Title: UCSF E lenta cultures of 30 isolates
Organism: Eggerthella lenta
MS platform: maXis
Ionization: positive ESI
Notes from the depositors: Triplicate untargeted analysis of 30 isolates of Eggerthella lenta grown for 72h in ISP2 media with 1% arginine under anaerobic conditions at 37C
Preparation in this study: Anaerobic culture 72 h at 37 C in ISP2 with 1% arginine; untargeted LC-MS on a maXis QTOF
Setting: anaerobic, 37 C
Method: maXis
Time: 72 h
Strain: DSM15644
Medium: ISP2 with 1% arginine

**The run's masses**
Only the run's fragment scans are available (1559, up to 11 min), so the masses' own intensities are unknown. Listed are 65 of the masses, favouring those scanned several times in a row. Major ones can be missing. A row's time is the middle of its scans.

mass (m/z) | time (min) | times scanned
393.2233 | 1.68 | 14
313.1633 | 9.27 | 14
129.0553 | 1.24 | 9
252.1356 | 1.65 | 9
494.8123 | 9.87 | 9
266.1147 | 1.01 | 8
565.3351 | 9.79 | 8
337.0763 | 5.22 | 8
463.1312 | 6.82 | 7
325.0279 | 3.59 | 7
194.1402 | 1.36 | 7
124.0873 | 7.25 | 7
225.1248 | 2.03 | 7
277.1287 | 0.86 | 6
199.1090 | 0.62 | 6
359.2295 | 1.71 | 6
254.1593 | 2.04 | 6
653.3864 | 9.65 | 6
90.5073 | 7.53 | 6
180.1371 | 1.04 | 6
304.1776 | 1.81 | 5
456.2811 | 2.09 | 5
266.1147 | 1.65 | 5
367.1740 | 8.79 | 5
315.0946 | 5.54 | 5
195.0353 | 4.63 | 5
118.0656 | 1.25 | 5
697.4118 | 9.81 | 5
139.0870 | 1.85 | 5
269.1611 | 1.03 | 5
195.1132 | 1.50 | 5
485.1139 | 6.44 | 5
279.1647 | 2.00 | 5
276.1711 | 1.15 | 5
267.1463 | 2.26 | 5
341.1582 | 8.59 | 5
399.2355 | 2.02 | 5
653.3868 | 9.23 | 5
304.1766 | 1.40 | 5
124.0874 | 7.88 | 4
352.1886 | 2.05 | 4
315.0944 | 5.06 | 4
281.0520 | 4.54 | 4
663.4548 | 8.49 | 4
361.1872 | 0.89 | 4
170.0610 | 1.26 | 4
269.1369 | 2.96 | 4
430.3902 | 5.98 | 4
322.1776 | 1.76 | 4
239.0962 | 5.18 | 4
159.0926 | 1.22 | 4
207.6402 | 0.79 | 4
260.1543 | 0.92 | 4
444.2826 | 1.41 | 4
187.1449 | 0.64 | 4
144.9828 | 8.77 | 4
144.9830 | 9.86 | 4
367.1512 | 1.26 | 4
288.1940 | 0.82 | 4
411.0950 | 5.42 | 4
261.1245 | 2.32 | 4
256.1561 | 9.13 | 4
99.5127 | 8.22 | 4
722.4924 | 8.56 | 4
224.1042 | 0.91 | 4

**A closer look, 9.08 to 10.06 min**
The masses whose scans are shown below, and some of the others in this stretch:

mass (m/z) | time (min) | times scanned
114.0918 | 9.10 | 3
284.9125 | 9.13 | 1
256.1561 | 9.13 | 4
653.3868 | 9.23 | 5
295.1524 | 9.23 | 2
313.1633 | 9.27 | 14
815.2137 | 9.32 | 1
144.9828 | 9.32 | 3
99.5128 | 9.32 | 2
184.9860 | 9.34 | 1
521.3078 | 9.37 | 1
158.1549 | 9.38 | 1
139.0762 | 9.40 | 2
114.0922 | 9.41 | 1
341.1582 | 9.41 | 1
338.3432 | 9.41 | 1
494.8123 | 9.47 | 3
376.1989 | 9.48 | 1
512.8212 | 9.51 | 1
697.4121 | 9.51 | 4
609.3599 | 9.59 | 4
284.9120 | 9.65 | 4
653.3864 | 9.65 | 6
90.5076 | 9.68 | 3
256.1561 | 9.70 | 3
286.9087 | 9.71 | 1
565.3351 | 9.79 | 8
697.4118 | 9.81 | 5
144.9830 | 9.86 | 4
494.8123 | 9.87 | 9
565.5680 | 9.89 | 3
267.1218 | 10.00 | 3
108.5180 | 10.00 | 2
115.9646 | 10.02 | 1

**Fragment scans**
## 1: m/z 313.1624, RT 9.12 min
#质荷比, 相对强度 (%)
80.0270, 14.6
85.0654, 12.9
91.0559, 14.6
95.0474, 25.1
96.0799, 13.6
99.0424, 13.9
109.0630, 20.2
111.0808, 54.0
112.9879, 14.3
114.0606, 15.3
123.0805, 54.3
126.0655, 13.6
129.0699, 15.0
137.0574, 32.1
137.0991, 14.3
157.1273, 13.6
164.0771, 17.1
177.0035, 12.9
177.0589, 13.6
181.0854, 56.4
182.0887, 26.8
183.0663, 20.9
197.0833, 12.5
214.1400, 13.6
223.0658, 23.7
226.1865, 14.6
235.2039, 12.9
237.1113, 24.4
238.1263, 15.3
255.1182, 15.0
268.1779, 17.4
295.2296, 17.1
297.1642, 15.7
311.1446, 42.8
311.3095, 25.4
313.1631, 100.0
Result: Low-mass fragments fit 129.0699 C10H9+, 85.0654 C5H9O+.

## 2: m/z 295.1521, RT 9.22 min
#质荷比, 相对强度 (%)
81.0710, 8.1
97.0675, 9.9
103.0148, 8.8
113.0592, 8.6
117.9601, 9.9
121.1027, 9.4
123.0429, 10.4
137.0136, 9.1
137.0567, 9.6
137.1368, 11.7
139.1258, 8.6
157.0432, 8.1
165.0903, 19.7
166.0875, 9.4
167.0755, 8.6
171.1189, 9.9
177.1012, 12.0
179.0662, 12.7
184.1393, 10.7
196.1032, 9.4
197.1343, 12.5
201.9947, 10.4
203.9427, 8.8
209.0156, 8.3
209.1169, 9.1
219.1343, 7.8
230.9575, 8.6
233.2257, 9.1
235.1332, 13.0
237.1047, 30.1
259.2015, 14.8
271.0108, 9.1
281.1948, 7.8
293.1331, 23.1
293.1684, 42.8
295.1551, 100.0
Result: Low-mass fragments fit 81.0710 C6H9+.

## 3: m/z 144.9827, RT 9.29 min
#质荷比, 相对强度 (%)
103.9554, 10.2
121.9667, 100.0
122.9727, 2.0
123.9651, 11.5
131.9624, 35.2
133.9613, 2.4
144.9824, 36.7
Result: Reads as inorganic or metal-containing ion. A better scan would help confirm this.

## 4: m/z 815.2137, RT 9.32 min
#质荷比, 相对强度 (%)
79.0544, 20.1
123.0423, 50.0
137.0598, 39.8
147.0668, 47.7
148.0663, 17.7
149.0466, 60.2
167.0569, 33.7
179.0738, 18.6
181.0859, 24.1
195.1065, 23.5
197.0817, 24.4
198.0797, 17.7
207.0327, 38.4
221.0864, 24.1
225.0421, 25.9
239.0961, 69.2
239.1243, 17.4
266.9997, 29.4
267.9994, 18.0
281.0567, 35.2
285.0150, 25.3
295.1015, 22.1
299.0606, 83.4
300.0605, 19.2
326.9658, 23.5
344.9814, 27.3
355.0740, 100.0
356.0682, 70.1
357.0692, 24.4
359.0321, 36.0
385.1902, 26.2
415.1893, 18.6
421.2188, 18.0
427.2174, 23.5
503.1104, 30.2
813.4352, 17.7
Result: Reads as siloxane background ion. A better scan would help confirm this.

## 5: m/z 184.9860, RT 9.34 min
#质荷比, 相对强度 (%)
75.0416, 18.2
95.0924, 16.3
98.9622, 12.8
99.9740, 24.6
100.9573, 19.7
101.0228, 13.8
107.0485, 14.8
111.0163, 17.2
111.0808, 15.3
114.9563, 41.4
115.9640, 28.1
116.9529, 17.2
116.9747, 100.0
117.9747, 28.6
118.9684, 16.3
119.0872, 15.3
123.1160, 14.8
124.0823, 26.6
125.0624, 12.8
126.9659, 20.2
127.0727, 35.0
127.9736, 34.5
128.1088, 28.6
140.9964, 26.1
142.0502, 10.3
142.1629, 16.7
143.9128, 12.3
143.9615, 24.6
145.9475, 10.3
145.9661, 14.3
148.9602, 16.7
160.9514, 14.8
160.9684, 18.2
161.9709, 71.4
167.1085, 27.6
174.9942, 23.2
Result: Reads as inorganic or metal-containing ion. A better scan would help confirm this.

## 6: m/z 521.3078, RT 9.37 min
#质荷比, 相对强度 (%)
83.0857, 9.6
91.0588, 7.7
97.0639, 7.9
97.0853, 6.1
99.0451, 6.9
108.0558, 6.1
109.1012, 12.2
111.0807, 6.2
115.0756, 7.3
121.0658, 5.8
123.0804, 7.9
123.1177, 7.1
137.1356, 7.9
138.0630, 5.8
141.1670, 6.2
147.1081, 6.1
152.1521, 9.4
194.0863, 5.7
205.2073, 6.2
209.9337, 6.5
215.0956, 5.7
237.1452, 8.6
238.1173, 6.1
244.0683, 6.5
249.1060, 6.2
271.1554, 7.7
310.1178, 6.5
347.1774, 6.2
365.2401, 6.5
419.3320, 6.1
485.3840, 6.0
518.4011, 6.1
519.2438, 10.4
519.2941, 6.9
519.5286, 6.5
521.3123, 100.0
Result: Tentative composition C27H46NaO8+. A better scan would help confirm this.

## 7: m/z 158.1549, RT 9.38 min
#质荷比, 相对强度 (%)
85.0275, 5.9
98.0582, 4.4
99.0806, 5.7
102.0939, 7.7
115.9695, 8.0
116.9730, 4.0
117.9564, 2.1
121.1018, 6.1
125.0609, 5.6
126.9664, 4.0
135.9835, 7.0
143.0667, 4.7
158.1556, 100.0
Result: Tentative composition C9H20NO+. A better scan would help confirm this.

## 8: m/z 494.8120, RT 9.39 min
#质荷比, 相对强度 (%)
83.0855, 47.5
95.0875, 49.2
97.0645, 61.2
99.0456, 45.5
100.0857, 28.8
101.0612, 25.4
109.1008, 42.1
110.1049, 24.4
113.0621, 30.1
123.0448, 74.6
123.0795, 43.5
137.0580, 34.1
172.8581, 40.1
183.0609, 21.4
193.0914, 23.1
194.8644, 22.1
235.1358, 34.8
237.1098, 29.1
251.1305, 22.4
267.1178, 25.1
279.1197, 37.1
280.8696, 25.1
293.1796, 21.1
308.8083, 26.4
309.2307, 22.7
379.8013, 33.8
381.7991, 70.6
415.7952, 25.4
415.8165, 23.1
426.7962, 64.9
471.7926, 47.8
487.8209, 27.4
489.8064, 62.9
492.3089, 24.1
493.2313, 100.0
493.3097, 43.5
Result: Low-mass fragments fit 123.0448 C7H7O2+, 109.1008 C8H13+, 83.0855 C6H11+.

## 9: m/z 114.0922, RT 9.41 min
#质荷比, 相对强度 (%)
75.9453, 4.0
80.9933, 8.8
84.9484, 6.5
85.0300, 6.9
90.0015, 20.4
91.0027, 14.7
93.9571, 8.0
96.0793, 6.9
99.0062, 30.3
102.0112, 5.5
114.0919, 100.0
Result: Tentative composition C6H12NO+.

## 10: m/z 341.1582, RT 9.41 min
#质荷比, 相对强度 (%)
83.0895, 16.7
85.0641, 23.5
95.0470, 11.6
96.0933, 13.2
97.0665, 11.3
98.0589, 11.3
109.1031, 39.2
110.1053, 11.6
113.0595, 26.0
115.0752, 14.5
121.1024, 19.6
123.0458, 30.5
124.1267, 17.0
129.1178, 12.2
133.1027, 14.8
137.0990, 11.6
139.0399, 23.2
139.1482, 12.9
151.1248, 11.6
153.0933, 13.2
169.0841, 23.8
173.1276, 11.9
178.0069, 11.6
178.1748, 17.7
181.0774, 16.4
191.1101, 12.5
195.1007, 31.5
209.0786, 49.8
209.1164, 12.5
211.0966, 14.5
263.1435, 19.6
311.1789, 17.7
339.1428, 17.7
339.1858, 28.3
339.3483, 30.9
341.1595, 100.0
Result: Mass differences fit C5H8O4 to 209.1164, C6H10O4 to 195.1007. Low-mass fragments fit 139.1482 C10H19+, 139.0399 C7H7O3+, 121.1024 C9H13+.

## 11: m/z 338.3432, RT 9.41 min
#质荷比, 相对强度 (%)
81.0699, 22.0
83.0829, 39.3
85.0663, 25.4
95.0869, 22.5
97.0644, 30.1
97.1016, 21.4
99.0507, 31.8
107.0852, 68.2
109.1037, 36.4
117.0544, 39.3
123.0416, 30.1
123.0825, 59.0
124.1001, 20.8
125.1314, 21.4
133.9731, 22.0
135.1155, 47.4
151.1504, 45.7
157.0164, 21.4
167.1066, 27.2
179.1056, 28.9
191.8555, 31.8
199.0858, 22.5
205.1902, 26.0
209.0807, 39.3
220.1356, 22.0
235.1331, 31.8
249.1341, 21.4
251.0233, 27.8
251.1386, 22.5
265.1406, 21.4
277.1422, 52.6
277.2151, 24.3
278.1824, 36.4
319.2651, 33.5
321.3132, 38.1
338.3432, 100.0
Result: Tentative composition C22H44NO+. Some main peaks are unassigned, so the spectrum may be mixed.

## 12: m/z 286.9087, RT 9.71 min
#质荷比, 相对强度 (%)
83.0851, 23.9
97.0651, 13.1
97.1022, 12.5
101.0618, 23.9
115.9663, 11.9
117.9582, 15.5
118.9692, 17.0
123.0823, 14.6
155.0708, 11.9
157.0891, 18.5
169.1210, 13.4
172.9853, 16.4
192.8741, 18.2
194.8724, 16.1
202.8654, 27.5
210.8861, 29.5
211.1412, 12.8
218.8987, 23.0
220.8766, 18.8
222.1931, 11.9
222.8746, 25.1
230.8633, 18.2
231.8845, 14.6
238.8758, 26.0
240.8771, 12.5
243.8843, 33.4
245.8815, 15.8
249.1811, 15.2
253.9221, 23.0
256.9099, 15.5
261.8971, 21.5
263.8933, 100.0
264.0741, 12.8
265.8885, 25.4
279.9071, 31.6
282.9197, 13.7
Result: Reads as inorganic or metal-containing ion.

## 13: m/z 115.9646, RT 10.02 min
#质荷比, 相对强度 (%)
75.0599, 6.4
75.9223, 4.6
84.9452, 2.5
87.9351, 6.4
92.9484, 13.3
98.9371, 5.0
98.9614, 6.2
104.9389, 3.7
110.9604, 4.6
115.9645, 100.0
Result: Reads as inorganic or metal-containing ion.

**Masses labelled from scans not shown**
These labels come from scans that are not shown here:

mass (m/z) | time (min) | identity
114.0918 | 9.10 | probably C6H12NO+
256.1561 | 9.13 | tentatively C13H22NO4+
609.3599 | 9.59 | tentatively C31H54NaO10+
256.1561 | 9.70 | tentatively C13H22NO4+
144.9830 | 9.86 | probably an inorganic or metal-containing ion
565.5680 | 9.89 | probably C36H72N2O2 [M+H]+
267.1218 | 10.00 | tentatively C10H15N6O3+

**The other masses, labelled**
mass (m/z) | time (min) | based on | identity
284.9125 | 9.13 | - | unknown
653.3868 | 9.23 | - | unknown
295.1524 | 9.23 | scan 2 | unknown
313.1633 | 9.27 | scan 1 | unknown
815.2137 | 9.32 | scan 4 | probably a siloxane background ion
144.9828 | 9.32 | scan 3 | probably an inorganic or metal-containing ion
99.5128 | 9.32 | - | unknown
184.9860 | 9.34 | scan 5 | probably an inorganic or metal-containing ion
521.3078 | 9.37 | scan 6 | tentatively C27H46NaO8+
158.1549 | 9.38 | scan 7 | tentatively C9H20NO+
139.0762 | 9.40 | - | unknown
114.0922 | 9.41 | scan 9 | tentatively C6H12NO+
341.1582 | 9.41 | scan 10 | unknown
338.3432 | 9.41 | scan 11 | tentatively C22H44NO+ (the spectrum may be mixed)
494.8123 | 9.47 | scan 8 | unknown
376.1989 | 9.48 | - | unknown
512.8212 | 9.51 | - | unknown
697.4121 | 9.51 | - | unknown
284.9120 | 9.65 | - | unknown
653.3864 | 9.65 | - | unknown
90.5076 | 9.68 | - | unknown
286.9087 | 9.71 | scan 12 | probably an inorganic or metal-containing ion
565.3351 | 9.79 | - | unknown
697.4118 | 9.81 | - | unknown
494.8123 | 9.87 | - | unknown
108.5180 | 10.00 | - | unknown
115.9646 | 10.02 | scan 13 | probably an inorganic or metal-containing ion